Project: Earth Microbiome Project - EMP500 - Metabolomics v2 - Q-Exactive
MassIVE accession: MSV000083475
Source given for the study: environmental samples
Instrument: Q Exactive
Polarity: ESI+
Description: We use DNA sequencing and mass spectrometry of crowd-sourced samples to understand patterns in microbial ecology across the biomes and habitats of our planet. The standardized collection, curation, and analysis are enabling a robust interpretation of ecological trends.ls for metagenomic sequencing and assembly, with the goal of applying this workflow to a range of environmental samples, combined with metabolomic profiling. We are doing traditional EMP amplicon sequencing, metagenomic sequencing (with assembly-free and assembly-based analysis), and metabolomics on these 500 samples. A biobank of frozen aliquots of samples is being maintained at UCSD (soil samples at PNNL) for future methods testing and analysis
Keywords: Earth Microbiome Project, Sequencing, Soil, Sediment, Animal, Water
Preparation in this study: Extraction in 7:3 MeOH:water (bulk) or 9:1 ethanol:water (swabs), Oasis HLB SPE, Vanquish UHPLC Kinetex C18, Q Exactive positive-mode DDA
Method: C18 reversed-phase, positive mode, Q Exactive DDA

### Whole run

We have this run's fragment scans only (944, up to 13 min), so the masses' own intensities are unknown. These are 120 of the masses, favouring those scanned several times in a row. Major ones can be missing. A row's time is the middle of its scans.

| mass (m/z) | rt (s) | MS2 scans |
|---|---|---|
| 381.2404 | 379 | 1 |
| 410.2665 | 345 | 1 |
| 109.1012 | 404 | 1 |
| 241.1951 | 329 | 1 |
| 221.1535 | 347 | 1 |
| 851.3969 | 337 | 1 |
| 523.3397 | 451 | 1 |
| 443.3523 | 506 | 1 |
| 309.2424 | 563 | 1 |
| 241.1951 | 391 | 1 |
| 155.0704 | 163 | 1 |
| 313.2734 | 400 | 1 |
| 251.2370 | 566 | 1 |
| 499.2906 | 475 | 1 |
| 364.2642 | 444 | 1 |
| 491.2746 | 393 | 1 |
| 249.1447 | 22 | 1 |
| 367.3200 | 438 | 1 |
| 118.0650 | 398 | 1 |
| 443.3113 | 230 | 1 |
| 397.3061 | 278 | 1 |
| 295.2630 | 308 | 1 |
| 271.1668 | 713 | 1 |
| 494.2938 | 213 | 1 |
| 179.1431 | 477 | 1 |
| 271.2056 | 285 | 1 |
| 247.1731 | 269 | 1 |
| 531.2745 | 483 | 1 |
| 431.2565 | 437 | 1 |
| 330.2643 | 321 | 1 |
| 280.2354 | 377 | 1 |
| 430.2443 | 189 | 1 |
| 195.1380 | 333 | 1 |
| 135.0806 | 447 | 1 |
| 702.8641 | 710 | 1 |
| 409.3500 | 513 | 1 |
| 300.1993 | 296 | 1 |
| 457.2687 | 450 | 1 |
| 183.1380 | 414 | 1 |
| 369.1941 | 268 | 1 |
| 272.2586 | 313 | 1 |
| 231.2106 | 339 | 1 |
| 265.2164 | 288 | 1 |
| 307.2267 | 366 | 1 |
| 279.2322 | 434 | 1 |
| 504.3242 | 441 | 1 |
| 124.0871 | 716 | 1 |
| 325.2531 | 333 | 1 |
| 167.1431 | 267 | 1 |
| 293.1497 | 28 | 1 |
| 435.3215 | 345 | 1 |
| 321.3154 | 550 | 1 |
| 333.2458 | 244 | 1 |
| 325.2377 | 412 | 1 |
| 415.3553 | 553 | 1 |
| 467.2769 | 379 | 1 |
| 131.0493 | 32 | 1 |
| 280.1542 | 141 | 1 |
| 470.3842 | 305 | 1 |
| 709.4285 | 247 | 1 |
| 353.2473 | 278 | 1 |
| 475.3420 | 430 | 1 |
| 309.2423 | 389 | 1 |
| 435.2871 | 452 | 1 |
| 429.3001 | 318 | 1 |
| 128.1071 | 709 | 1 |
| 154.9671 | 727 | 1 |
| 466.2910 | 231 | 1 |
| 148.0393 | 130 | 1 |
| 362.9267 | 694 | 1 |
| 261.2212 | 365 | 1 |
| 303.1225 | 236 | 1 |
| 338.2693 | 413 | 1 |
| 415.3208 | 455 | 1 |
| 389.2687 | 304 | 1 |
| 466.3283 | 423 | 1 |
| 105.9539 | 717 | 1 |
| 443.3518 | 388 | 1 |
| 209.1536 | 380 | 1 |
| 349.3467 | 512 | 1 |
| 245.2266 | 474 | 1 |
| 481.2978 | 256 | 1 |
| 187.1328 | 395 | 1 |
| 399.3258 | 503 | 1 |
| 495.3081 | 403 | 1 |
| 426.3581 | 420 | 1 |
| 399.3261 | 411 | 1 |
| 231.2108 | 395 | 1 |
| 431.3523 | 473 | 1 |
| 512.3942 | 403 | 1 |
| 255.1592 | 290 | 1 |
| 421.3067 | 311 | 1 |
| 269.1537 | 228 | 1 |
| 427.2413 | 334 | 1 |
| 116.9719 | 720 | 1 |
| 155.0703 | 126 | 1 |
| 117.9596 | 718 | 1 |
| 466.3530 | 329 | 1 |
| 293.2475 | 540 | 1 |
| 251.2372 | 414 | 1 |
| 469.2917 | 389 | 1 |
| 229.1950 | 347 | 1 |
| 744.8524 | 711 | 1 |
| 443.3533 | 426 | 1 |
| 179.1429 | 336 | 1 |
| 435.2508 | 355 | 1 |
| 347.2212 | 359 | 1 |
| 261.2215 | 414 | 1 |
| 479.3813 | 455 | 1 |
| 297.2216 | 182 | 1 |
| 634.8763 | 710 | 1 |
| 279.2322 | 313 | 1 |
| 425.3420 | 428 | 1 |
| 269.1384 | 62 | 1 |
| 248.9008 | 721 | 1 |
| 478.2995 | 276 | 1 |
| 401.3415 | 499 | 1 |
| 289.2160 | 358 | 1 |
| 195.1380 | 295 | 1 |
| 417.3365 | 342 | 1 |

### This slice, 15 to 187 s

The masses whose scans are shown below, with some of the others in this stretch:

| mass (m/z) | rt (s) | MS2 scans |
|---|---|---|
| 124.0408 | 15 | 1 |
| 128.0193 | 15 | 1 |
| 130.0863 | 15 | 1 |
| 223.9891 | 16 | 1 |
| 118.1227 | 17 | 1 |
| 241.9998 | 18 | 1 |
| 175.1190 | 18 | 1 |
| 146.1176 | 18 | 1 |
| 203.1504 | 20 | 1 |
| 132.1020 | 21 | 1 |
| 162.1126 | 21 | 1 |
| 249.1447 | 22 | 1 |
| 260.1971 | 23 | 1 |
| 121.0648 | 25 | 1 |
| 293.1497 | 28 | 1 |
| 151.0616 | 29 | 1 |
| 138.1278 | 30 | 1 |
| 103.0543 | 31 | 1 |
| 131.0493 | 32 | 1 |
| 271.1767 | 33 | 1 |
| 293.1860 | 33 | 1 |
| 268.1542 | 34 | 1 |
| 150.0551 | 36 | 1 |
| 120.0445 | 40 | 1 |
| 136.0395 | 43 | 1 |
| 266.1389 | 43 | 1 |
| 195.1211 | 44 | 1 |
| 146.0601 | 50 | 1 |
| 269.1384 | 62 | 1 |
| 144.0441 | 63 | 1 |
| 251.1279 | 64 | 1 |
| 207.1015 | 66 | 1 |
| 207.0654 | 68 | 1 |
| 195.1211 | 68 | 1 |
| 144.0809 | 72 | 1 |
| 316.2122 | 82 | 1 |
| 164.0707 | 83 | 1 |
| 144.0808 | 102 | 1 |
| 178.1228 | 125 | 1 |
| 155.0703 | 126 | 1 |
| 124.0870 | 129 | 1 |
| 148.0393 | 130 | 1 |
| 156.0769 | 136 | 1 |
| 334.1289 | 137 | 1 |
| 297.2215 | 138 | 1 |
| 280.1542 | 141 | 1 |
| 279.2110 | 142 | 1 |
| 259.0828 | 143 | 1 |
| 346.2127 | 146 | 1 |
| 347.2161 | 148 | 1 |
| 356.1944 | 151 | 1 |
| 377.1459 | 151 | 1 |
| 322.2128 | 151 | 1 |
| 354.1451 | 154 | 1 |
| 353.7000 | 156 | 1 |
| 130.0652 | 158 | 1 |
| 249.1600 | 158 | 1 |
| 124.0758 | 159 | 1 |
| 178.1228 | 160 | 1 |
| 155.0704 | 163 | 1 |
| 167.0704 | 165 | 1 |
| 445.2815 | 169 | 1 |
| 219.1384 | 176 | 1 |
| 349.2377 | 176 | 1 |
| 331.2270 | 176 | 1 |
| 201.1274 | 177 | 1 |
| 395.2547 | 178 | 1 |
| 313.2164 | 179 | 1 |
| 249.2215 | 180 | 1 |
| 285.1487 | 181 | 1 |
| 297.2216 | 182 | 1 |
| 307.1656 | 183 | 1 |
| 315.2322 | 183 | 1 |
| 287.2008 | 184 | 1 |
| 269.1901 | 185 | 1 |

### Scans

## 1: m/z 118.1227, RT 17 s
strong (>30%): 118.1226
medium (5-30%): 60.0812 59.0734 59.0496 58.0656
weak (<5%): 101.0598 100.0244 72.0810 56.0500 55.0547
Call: Composition C6H16NO+; not identified further. Likely class: Organonitrogen compounds.
Peak assignments: 118.1226 C6H16NO+ precursor; 72.0810 C4H10N+ (C2H6O lost); 60.0812 C3H10N+ (C3H6O lost); 59.0496 C3H7O+ (C3H9N lost); 58.0656 C3H8N+ (C3H8O lost); 55.0547 C4H7+

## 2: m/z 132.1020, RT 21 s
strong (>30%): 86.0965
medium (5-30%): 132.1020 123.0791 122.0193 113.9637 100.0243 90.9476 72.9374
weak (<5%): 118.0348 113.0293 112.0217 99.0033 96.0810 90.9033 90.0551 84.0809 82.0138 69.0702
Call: Composition C6H14NO2+; not identified further. Likely class: Carboxylic acids and derivatives. May be an in-source fragment.
Peak assignments: 132.1020 C6H14NO2+ precursor; 86.0965 C5H12N+ (CH2O2 lost)

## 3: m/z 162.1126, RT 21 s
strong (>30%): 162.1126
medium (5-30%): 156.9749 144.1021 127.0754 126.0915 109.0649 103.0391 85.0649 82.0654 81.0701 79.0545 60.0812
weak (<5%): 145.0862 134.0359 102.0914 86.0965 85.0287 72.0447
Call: Composition C7H16NO3+; not identified further.
Peak assignments: 162.1126 C7H16NO3+ precursor; 145.0862 C7H13O3+ (NH3 lost); 144.1021 C7H14NO2+ (H2O lost); 127.0754 C7H11O2+ (H2O + NH3 lost); 126.0915 C7H12NO+ (2 H2O lost); 109.0649 C7H9O+ (2 H2O + NH3 lost); 103.0391 C4H7O3+ (C3H9N lost); 102.0914 C5H12NO+ (C2H4O2 lost); 86.0965 C5H12N+ (C2H4O3 lost); 85.0649 C5H9O+ (C2H7NO2 lost); 85.0287 C4H5O2+; 82.0654 C5H8N+; 81.0701 C6H9+; 79.0545 C6H7+; 72.0447 C3H6NO+ (C4H10O2 lost); 60.0812 C3H10N+ (C4H6O3 lost)

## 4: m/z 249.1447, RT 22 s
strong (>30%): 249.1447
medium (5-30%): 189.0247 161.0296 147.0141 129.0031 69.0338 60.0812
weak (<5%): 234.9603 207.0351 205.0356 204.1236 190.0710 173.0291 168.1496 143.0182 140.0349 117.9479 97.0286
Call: Precursor loses CH3NO to 204.1236, C3H9N to 190.0710. Small ions: 97.0286 C5H5O2+, 69.0338 C4H5O+, 60.0812 C3H10N+.

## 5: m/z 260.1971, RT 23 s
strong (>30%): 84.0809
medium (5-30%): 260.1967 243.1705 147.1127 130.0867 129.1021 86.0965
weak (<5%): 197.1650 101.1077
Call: Neutral formula C12H25N3O3 ([M+H]+); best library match H-Lys-Leu-OH, SMILES CC(C)CC(NC(=O)C(N)CCCCN)C(=O)O. The isomer Lysyl-Isoleucine (CCC(C)C(NC(=O)C(N)CCCCN)C(=O)O) fits about as well.
Peak assignments: 260.1967 C12H26N3O3+ precursor; 243.1705 C12H23N2O3+ (NH3 lost); 197.1650 C11H21N2O+ (CH5NO2 lost); 147.1127 C6H15N2O2+ (C6H11NO lost); 130.0867 C6H12NO2+ (C6H14N2O lost); 129.1021 C6H13N2O+ (C6H13NO2 lost); 101.1077 C5H13N2+ (C7H13NO3 lost); 86.0965 C5H12N+ (C7H14N2O3 lost); 84.0809 C5H10N+ (C7H16N2O3 lost)

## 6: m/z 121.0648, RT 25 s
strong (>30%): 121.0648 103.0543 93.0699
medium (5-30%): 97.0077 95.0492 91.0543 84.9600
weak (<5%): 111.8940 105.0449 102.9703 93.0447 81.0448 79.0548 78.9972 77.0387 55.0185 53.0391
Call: Composition C8H9O+; not identified further.
Peak assignments: 121.0648 C8H9O+ precursor; 103.0543 C8H7+ (H2O lost); 95.0492 C6H7O+ (C2H2 lost); 93.0699 C7H9+ (CO lost); 91.0543 C7H7+ (CH2O lost); 77.0387 C6H5+ (C2H4O lost); 53.0391 C4H5+ (C4H4O lost)

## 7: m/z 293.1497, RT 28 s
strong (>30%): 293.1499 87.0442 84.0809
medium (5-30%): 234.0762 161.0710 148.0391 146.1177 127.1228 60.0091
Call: C15H21N2O4+; most likely C15H21N2O4 as [M]+. No structure assigned.
Candidates for C15H21N2O4 [M]+, with the chance of each: C[N+](C)(C)CCOC(=O)CC1(O)C(=O)Nc2ccccc21 (in silico), p=0.23; other, p=0.77
Peak assignments: 293.1499 C15H21N2O4+ precursor; 234.0762 C12H12NO4+ (C3H9N lost); 161.0710 C9H9N2O+ (C6H12O3 lost); 148.0391 C8H6NO2+ (C7H15NO2 lost); 146.1177 C7H16NO2+ (C8H5NO2 lost); 127.1228 C7H15N2+ (C8H6O4 lost); 87.0442 C4H7O2+; 84.0809 C5H10N+

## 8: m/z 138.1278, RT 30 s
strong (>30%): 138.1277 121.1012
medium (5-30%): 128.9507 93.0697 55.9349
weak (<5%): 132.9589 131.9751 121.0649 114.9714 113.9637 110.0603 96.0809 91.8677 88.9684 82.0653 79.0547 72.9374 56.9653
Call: Composition C9H16N+; not identified further.
Peak assignments: 138.1277 C9H16N+ precursor; 96.0809 C6H10N+ (C3H6 lost); 93.0697 C7H9+ (C2H7N lost); 82.0653 C5H8N+ (C4H8 lost); 79.0547 C6H7+ (C3H9N lost)

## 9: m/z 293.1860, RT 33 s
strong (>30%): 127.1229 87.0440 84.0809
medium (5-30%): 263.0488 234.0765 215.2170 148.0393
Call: Tentative composition C16H25N2O3+.
Peak assignments: 148.0393 C8H6NO2+ (C8H19NO lost); 127.1229 C7H15N2+ (C9H10O3 lost); 87.0440 C4H7O2+; 84.0809 C5H10N+

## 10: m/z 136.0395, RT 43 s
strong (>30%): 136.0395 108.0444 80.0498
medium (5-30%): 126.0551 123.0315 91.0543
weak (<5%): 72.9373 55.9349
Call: [M+H-H2O]+ of C7H7NO3: 5-Aminosalicylic acid, Nc1ccc(O)c(C(=O)O)c1. Likely class: Benzene and substituted derivatives.
Candidates for C7H7NO3 [M+H-H2O]+, with the chance of each: 5-Aminosalicylic acid, Nc1ccc(O)c(C(=O)O)c1, p=0.99; other, p=0.01
Peak assignments: 136.0395 C7H6NO2+ precursor; 123.0315 C6H5NO2+•; 108.0444 C6H6NO+ (CO lost); 80.0498 C5H6N+ (C2O2 lost)

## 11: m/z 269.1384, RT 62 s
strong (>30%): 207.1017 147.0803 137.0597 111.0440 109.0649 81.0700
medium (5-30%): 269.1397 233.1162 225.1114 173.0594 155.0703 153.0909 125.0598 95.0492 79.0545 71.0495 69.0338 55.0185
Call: Composition C14H21O5+; not identified further.
Peak assignments: 269.1397 C14H21O5+ precursor; 225.1114 C12H17O4+ (C2H4O lost); 207.1017 C12H15O3+ (C2H6O2 lost); 173.0594 C11H9O2+; 155.0703 C8H11O3+ (C6H10O2 lost); 153.0909 C9H13O2+ (C5H8O3 lost); 147.0803 C10H11O+ (C4H10O4 lost); 137.0597 C8H9O2+ (C6H12O3 lost); 125.0598 C7H9O2+ (C7H12O3 lost); 111.0440 C6H7O2+ (C8H14O3 lost); 109.0649 C7H9O+ (C7H12O4 lost); 95.0492 C6H7O+ (C8H14O4 lost); 81.0700 C6H9+ (C8H12O5 lost); 79.0545 C6H7+ (C8H14O5 lost); 71.0495 C4H7O+ (C10H14O4 lost); 69.0338 C4H5O+; 55.0185 C3H3O+

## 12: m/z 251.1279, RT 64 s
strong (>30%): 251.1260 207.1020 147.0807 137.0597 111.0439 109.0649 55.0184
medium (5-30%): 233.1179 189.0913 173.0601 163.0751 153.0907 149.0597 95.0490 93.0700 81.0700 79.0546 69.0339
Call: Composition C14H19O4+; not identified further.
Peak assignments: 251.1260 C14H19O4+ precursor; 233.1179 C14H17O3+ (H2O lost); 207.1020 C12H15O3+ (C2H4O lost); 189.0913 C12H13O2+ (C2H6O2 lost); 173.0601 C11H9O2+; 163.0751 C10H11O2+ (C4H8O2 lost); 153.0907 C9H13O2+ (C5H6O2 lost); 149.0597 C9H9O2+ (C5H10O2 lost); 147.0807 C10H11O+ (C4H8O3 lost); 137.0597 C8H9O2+ (C6H10O2 lost); 111.0439 C6H7O2+ (C8H12O2 lost); 109.0649 C7H9O+ (C7H10O3 lost); 95.0490 C6H7O+ (C8H12O3 lost); 93.0700 C7H9+ (C7H10O4 lost); 81.0700 C6H9+ (C8H10O4 lost); 79.0546 C6H7+ (C8H12O4 lost); 69.0339 C4H5O+ (C10H14O3 lost); 55.0184 C3H3O+ (C11H16O3 lost)

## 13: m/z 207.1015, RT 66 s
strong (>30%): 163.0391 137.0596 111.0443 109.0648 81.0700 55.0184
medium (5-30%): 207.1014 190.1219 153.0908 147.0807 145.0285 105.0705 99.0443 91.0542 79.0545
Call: Composition C12H15O3+; not identified further.
Peak assignments: 207.1014 C12H15O3+ precursor; 163.0391 C9H7O3+ (C3H8 lost); 153.0908 C9H13O2+ (C3H2O lost); 147.0807 C10H11O+ (C2H4O2 lost); 145.0285 C9H5O2+; 137.0596 C8H9O2+ (C4H6O lost); 111.0443 C6H7O2+ (C6H8O lost); 109.0648 C7H9O+ (C5H6O2 lost); 105.0705 C8H9+ (C4H6O3 lost); 99.0443 C5H7O2+ (C7H8O lost); 91.0542 C7H7+ (C5H8O3 lost); 81.0700 C6H9+ (C6H6O3 lost); 79.0545 C6H7+ (C6H8O3 lost); 55.0184 C3H3O+ (C9H12O2 lost)

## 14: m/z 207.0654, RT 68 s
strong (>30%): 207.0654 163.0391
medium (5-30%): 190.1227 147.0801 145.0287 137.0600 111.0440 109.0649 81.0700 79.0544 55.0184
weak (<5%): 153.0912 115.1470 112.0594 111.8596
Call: Composition C11H11O4+; not identified further.
Peak assignments: 207.0654 C11H11O4+ precursor; 163.0391 C9H7O3+ (C2H4O lost); 145.0287 C9H5O2+ (C2H6O2 lost); 137.0600 C8H9O2+ (C3H2O2 lost); 111.0440 C6H7O2+ (C5H4O2 lost); 109.0649 C7H9O+ (C4H2O3 lost); 79.0544 C6H7+ (C5H4O4 lost); 55.0184 C3H3O+ (C8H8O3 lost)

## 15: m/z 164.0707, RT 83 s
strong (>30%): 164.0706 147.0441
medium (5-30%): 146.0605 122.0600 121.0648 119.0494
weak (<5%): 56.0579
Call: C9H10NO2+; most likely C9H9NO2 as [M+H]+. No structure assigned.
Peak assignments: 164.0706 C9H10NO2+ precursor; 147.0441 C9H7O2+ (NH3 lost); 146.0605 C9H8NO+ (H2O lost); 122.0600 C7H8NO+ (C2H2O lost); 121.0648 C8H9O+ (HNCO lost); 119.0494 C8H7O+ (CH3NO lost)

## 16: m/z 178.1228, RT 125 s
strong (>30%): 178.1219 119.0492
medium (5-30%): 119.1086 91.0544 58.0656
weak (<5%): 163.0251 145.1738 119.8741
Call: Composition C11H16NO+; not identified further.
Candidates for C11H16NO [M]+, with the chance of each: (3-formylphenyl)methyl-trimethylazanium, C[N+](C)(C)Cc1cccc(C=O)c1, p=0.34; (2-formylphenyl)methyl-trimethylazanium, C[N+](C)(C)Cc1ccccc1C=O, p=0.27; trimethyl(phenacyl)azanium, C[N+](C)(C)CC(=O)c1ccccc1, p=0.16; (4-formylphenyl)methyl-trimethylazanium, C[N+](C)(C)Cc1ccc(C=O)cc1, p=0.04; other, p=0.19
Peak assignments: 178.1219 C11H16NO+ precursor; 119.0492 C8H7O+ (C3H9N lost); 91.0544 C7H7+ (C4H9NO lost); 58.0656 C3H8N+ (C8H8O lost)

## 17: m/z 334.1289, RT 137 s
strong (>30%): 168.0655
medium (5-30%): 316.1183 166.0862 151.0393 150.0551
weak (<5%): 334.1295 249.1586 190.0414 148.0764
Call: Composition C17H20NO6+; not identified further.
Peak assignments: 334.1295 C17H20NO6+ precursor; 316.1183 C17H18NO5+ (H2O lost); 168.0655 C8H10NO3+ (C9H10O3 lost); 166.0862 C9H12NO2+ (C8H8O4 lost); 151.0393 C8H7O3+ (C9H13NO3 lost); 150.0551 C8H8NO2+ (C9H12O4 lost)

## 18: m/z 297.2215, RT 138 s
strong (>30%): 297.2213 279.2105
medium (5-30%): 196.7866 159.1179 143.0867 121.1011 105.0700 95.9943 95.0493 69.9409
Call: Tentative composition C21H29O+.
Candidates, with the chance of each: C=C1C=C2CCC3C4CC(=O)C(=CC)C4CCC3C2(C)CC1 as [M+H]+, p=0.16; CC(=O)C1=CCC2C3=CC=C4CCCCC4(C)C3CCC12C as [M+H]+, p=0.12; 7-Dehydropregnenolone, CC(=O)C1CCC2C3=CC=C4CC(O)CCC4(C)C3CCC12C as [M+H-H2O]+, p=0.11; other, p=0.61
Peak assignments: 297.2213 C21H29O+ precursor; 279.2105 C21H27+ (H2O lost); 159.1179 C12H15+ (C9H14O lost); 105.0700 C8H9+ (C13H20O lost); 95.0493 C6H7O+

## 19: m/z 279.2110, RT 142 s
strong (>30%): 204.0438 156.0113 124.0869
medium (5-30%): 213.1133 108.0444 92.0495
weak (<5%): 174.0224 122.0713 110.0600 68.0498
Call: No confident match or formula.

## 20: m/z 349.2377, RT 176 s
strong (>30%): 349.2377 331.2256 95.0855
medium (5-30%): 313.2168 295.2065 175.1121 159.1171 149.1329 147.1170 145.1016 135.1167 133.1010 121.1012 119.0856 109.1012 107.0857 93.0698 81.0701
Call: Composition C21H33O4+; not identified further.
Peak assignments: 349.2377 C21H33O4+ precursor; 313.2168 C21H29O2+ (2 H2O lost); 295.2065 C21H27O+ (3 H2O lost); 175.1121 C12H15O+ (C9H18O3 lost); 159.1171 C12H15+ (C9H18O4 lost); 149.1329 C11H17+; 147.1170 C11H15+; 145.1016 C11H13+; 135.1167 C10H15+; 133.1010 C10H13+; 119.0856 C9H11+; 109.1012 C8H13+; 107.0857 C8H11+; 95.0855 C7H11+; 93.0698 C7H9+; 81.0701 C6H9+

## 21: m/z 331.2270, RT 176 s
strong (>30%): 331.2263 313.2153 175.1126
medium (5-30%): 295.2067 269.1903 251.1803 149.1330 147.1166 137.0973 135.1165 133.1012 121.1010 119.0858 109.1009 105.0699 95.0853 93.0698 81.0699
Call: C21H31O3+; most likely C21H30O3 as [M+H]+. No structure assigned. Likely class: Steroids and steroid derivatives.
Candidates, with the chance of each: 3alpha-hydroxy-7-ene-6,20-dione, CC(=O)C1CCC2C3=CC(=O)C4CC(O)CCC4(C)C3CCC12C as [M+H]+, p=0.08; CC(O)C1CCC2C3=CC(=O)C4CC(O)C(O)CC4(C)C3CCC21C as [M+H-H2O]+, p=0.05; Bezisterim, C#CC1(O)CCC2C3C(O)C=C4CC(O)CCC4(C)C3CCC21C as [M+H]+, p=0.03; other, p=0.84
Peak assignments: 331.2263 C21H31O3+ precursor; 313.2153 C21H29O2+ (H2O lost); 295.2067 C21H27O+ (2 H2O lost); 269.1903 C19H25O+ (C2H6O2 lost); 251.1803 C19H23+; 175.1126 C12H15O+ (C9H16O2 lost); 149.1330 C11H17+ (C10H14O3 lost); 147.1166 C11H15+ (C10H16O3 lost); 135.1165 C10H15+ (C11H16O3 lost); 133.1012 C10H13+ (C11H18O3 lost); 119.0858 C9H11+; 109.1009 C8H13+; 105.0699 C8H9+; 95.0853 C7H11+; 93.0698 C7H9+; 81.0699 C6H9+

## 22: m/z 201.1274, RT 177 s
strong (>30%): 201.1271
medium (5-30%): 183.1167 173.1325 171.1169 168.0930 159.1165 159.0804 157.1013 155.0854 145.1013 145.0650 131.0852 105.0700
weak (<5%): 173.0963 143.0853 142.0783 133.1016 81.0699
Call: Composition C14H17O+; not identified further.
Peak assignments: 201.1271 C14H17O+ precursor; 183.1167 C14H15+ (H2O lost); 173.1325 C13H17+ (CO lost); 173.0963 C12H13O+ (C2H4 lost); 171.1169 C13H15+ (CH2O lost); 168.0930 C13H12+•; 159.1165 C12H15+ (C2H2O lost); 159.0804 C11H11O+ (C3H6 lost); 157.1013 C12H13+ (C2H4O lost); 155.0854 C12H11+ (C2H6O lost); 145.1013 C11H13+ (C3H4O lost); 145.0650 C10H9O+ (C4H8 lost); 143.0853 C11H11+ (C3H6O lost); 142.0783 C11H10+•; 133.1016 C10H13+ (C4H4O lost); 131.0852 C10H11+ (C4H6O lost); 105.0700 C8H9+ (C6H8O lost); 81.0699 C6H9+ (C8H8O lost)

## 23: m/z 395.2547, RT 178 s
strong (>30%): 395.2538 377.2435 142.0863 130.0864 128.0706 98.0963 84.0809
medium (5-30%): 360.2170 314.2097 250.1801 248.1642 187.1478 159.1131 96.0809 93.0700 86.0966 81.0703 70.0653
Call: C21H35N2O5+; most likely C21H34N2O5 as [M+H]+. No structure assigned. Likely class: Prenol lipids.
Candidates for C21H34N2O5 [M+H]+, with the chance of each: CC1CCC=C2CC3OC(=O)C(CNCCCCC(N)C(=O)O)C3C(O)C21C (in silico), p=0.08; CC12CCCC3(CO3)C1CC1C(C2)OC(=O)C1CNCCCCC(N)C(=O)O (in silico), p=0.04; other, p=0.88
Peak assignments: 395.2538 C21H35N2O5+ precursor; 377.2435 C21H33N2O4+ (H2O lost); 360.2170 C21H30NO4+ (H2O + NH3 lost); 250.1801 C15H24NO2+ (C6H11NO3 lost); 248.1642 C15H22NO2+ (C6H13NO3 lost); 187.1478 C14H19+; 159.1131 C7H15N2O2+; 142.0863 C7H12NO2+; 130.0864 C6H12NO2+; 128.0706 C6H10NO2+; 98.0963 C6H12N+; 96.0809 C6H10N+; 93.0700 C7H9+; 86.0966 C5H12N+; 84.0809 C5H10N+; 81.0703 C6H9+; 70.0653 C4H8N+

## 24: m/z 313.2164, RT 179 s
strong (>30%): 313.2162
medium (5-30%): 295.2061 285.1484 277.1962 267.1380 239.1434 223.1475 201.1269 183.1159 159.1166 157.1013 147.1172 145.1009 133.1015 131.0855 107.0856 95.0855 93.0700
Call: Composition C21H29O2+; not identified further. Likely class: Steroids and steroid derivatives.
Peak assignments: 313.2162 C21H29O2+ precursor; 295.2061 C21H27O+ (H2O lost); 277.1962 C21H25+ (2 H2O lost); 239.1434 C17H19O+ (C4H10O lost); 223.1475 C17H19+ (C4H10O2 lost); 201.1269 C14H17O+ (C7H12O lost); 159.1166 C12H15+ (C9H14O2 lost); 157.1013 C12H13+ (C9H16O2 lost); 147.1172 C11H15+ (C10H14O2 lost); 145.1009 C11H13+ (C10H16O2 lost); 133.1015 C10H13+ (C11H16O2 lost); 131.0855 C10H11+ (C11H18O2 lost); 107.0856 C8H11+; 95.0855 C7H11+; 93.0700 C7H9+

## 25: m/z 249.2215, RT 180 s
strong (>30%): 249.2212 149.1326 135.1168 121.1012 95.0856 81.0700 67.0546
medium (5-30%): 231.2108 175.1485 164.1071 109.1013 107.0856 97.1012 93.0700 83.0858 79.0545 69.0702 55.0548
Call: Composition C17H29O+; not identified further.
Peak assignments: 249.2212 C17H29O+ precursor; 231.2108 C17H27+ (H2O lost); 175.1485 C13H19+ (C4H10O lost); 149.1326 C11H17+ (C6H12O lost); 135.1168 C10H15+ (C7H14O lost); 109.1013 C8H13+ (C9H16O lost); 107.0856 C8H11+ (C9H18O lost); 97.1012 C7H13+ (C10H16O lost); 95.0856 C7H11+ (C10H18O lost); 93.0700 C7H9+ (C10H20O lost); 83.0858 C6H11+ (C11H18O lost); 81.0700 C6H9+ (C11H20O lost); 79.0545 C6H7+ (C11H22O lost); 69.0702 C5H9+ (C12H20O lost); 67.0546 C5H7+ (C12H22O lost); 55.0548 C4H7+ (C13H22O lost)

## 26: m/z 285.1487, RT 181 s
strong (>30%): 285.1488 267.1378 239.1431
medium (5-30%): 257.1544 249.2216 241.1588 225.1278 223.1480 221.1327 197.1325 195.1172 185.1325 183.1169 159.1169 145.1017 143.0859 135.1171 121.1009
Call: Composition C18H21O3+; not identified further.
Peak assignments: 285.1488 C18H21O3+ precursor; 267.1378 C18H19O2+ (H2O lost); 257.1544 C17H21O2+ (CO lost); 241.1588 C17H21O+ (CO2 lost); 239.1431 C17H19O+ (CH2O2 lost); 225.1278 C16H17O+ (C2H4O2 lost); 223.1480 C17H19+ (CH2O3 lost); 221.1327 C17H17+ (CH2O2 + H2O lost); 197.1325 C15H17+ (C3H4O3 lost); 195.1172 C15H15+ (C3H6O3 lost); 185.1325 C14H17+ (C4H4O3 lost); 183.1169 C14H15+ (C4H6O3 lost); 159.1169 C12H15+ (C6H6O3 lost); 145.1017 C11H13+ (C7H8O3 lost); 143.0859 C11H11+ (C7H10O3 lost); 135.1171 C10H15+ (C8H6O3 lost)

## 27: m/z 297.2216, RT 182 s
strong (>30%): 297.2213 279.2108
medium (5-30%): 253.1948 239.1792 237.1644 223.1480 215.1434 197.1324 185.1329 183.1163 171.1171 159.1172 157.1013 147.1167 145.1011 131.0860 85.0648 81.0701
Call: Composition C21H29O+; not identified further. Likely class: Steroids and steroid derivatives.
Peak assignments: 297.2213 C21H29O+ precursor; 279.2108 C21H27+ (H2O lost); 253.1948 C19H25+ (C2H4O lost); 239.1792 C18H23+ (C3H6O lost); 237.1644 C18H21+ (C3H8O lost); 223.1480 C17H19+ (C4H10O lost); 215.1434 C15H19O+ (C6H10 lost); 197.1324 C15H17+ (C6H12O lost); 185.1329 C14H17+ (C7H12O lost); 183.1163 C14H15+ (C7H14O lost); 171.1171 C13H15+ (C8H14O lost); 159.1172 C12H15+ (C9H14O lost); 157.1013 C12H13+ (C9H16O lost); 147.1167 C11H15+ (C10H14O lost); 145.1011 C11H13+ (C10H16O lost); 131.0860 C10H11+ (C11H18O lost); 85.0648 C5H9O+; 81.0701 C6H9+

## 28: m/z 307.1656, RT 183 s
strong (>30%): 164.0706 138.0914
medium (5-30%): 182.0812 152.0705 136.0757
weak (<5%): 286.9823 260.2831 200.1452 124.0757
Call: Composition C16H23N2O4+; not identified further.
Peak assignments: 182.0812 C9H12NO3+ (C7H11NO lost); 164.0706 C9H10NO2+ (C7H13NO2 lost); 152.0705 C8H10NO2+ (C8H13NO2 lost); 138.0914 C8H12NO+ (C8H11NO3 lost); 136.0757 C8H10NO+ (C8H13NO3 lost)

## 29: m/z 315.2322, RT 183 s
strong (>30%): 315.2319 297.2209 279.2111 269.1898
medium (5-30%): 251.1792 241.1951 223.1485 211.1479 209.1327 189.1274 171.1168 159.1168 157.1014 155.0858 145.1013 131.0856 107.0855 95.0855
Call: Composition C21H31O2+; not identified further.
Candidates, with the chance of each: Alfaxalone, CC(=O)C1CCC2C3CCC4CC(O)CCC4(C)C3C(=O)CC12C as [M+H-H2O]+, p=0.49; 16-Dehydropregnenolone, CC(=O)C1=CCC2C3CC=C4CC(O)CCC4(C)C3CCC12C as [M+H]+, p=0.10; CC(=O)C1=CC(O)C2C3CCC4CC(O)CCC4(C)C3CCC12C as [M+H-H2O]+, p=0.09; CC(=O)C12OC1CC1C3CCC4CC(O)CCC4(C)C3CCC12C as [M+H-H2O]+, p=0.07; other, p=0.25
Peak assignments: 315.2319 C21H31O2+ precursor; 297.2209 C21H29O+ (H2O lost); 279.2111 C21H27+ (2 H2O lost); 269.1898 C19H25O+ (C2H6O lost); 251.1792 C19H23+; 241.1951 C18H25+ (C3H6O2 lost); 211.1479 C16H19+ (C5H12O2 lost); 189.1274 C13H17O+ (C8H14O lost); 171.1168 C13H15+ (C8H16O2 lost); 159.1168 C12H15+ (C9H16O2 lost); 157.1014 C12H13+ (C9H18O2 lost); 155.0858 C12H11+ (C9H20O2 lost); 145.1013 C11H13+ (C10H18O2 lost); 131.0856 C10H11+ (C11H20O2 lost); 107.0855 C8H11+; 95.0855 C7H11+

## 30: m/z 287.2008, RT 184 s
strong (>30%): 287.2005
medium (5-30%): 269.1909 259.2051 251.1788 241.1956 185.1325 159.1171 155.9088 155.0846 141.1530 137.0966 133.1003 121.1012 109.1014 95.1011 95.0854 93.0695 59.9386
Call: Composition C19H27O2+; not identified further.
Peak assignments: 287.2005 C19H27O2+ precursor; 269.1909 C19H25O+ (H2O lost); 259.2051 C18H27O+ (CO lost); 251.1788 C19H23+ (2 H2O lost); 241.1956 C18H25+ (CH2O2 lost); 185.1325 C14H17+ (C5H10O2 lost); 159.1171 C12H15+ (C7H12O2 lost); 137.0966 C9H13O+ (C10H14O lost); 133.1003 C10H13+ (C9H14O2 lost); 109.1014 C8H13+ (C11H14O2 lost); 95.0854 C7H11+ (C12H16O2 lost); 93.0695 C7H9+ (C12H18O2 lost)

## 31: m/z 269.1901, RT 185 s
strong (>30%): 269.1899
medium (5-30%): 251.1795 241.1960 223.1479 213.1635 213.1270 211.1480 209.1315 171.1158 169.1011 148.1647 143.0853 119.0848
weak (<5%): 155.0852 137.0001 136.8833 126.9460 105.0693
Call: Composition C19H25O+; not identified further.
Candidates, with the chance of each: CC12C=CC=C1C1=CCC3CC(=O)CCC3(C)C1CC2 as [M+H]+, p=0.10; CC12CCC3C(=CC=C4C=CCCC43C)C1CCC2=O as [M+H]+, p=0.06; C=C1CCC2=C(CCC3C2=CCC2(C)C(=O)CCC32)C1 as [M+H]+, p=0.05; 6-Dehydrotestosterone, CC12CCC(=O)C=C1C=CC1C2CCC2(C)C(O)CCC12 as [M+H-H2O]+, p=0.04; other, p=0.75
Peak assignments: 269.1899 C19H25O+ precursor; 251.1795 C19H23+ (H2O lost); 241.1960 C18H25+ (CO lost); 223.1479 C17H19+ (C2H6O lost); 213.1635 C16H21+ (C3H4O lost); 213.1270 C15H17O+ (C4H8 lost); 211.1480 C16H19+ (C3H6O lost); 169.1011 C13H13+ (C6H12O lost); 155.0852 C12H11+ (C7H14O lost); 143.0853 C11H11+ (C8H14O lost); 119.0848 C9H11+ (C10H14O lost); 105.0693 C8H9+ (C11H16O lost)

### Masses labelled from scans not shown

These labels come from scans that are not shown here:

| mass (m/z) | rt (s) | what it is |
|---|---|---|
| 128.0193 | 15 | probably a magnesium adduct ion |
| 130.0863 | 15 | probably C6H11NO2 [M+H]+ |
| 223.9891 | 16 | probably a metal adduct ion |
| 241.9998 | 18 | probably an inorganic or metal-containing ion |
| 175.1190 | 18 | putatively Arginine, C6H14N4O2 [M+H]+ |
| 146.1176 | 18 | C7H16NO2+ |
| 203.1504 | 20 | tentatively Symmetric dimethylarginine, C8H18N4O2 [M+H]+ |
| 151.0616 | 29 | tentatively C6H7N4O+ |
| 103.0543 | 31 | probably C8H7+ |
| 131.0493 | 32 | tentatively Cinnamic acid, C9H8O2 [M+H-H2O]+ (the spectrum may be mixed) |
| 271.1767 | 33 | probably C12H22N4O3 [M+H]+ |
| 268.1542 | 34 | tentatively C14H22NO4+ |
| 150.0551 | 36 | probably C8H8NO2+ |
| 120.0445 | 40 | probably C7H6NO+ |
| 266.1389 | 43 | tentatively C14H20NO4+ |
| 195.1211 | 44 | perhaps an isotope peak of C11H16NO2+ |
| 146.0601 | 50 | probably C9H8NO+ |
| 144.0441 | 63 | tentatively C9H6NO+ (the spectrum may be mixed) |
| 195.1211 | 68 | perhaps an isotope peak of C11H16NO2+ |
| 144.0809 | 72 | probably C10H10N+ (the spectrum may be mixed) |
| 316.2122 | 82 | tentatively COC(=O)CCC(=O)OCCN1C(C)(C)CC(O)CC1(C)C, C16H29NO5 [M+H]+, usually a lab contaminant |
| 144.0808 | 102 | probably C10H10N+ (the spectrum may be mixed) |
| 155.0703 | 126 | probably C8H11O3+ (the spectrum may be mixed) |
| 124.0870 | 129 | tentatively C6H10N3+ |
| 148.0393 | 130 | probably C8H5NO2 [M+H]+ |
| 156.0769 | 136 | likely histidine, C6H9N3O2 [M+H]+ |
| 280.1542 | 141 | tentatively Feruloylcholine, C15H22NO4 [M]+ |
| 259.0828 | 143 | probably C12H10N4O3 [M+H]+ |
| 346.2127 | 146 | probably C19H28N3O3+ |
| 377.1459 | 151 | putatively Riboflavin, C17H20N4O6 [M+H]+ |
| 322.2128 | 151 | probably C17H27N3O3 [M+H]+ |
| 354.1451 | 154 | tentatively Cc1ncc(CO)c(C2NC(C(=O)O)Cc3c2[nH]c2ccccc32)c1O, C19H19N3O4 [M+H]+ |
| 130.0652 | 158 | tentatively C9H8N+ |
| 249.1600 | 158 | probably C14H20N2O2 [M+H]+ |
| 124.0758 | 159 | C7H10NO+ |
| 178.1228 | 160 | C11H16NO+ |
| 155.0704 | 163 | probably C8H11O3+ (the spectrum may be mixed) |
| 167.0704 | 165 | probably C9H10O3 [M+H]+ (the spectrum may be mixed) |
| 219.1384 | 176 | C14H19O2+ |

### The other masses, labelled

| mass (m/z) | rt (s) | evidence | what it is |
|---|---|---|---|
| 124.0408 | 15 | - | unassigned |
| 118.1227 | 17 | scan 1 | C6H16NO+ |
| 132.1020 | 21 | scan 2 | C6H14NO2+ |
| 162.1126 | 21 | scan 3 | C7H16NO3+ |
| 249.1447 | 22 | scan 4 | unassigned |
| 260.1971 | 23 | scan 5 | putatively H-Lys-Leu-OH or an isomer, C12H25N3O3 [M+H]+ |
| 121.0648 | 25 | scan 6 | C8H9O+ |
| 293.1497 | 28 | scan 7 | probably C15H21N2O4 [M]+ |
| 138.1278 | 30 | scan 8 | C9H16N+ |
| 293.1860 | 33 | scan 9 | tentatively C16H25N2O3+ |
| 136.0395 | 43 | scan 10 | 5-Aminosalicylic acid, C7H7NO3 [M+H-H2O]+ |
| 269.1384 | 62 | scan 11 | C14H21O5+ |
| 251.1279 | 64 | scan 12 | C14H19O4+ |
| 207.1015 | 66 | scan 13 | C12H15O3+ |
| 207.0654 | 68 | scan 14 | C11H11O4+ |
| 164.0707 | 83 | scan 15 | probably C9H9NO2 [M+H]+ |
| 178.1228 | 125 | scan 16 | C11H16NO+ |
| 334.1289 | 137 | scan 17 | C17H20NO6+ |
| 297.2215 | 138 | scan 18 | tentatively C21H29O+ |
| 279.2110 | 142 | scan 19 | unassigned |
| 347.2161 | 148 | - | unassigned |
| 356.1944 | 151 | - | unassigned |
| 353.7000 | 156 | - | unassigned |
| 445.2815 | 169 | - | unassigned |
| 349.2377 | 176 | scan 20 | C21H33O4+ |
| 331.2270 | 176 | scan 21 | probably C21H30O3 [M+H]+ |
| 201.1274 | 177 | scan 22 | C14H17O+ |
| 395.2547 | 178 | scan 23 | probably C21H34N2O5 [M+H]+ |
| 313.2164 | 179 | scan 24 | C21H29O2+ |
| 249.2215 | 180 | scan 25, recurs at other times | C17H29O+ (perhaps background, or a peak's tail) |
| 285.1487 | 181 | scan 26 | C18H21O3+ |
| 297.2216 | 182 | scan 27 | C21H29O+ |
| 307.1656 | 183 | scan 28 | C16H23N2O4+ |
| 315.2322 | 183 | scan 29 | C21H31O2+ |
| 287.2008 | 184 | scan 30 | C19H27O2+ |
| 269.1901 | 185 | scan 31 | C19H25O+ |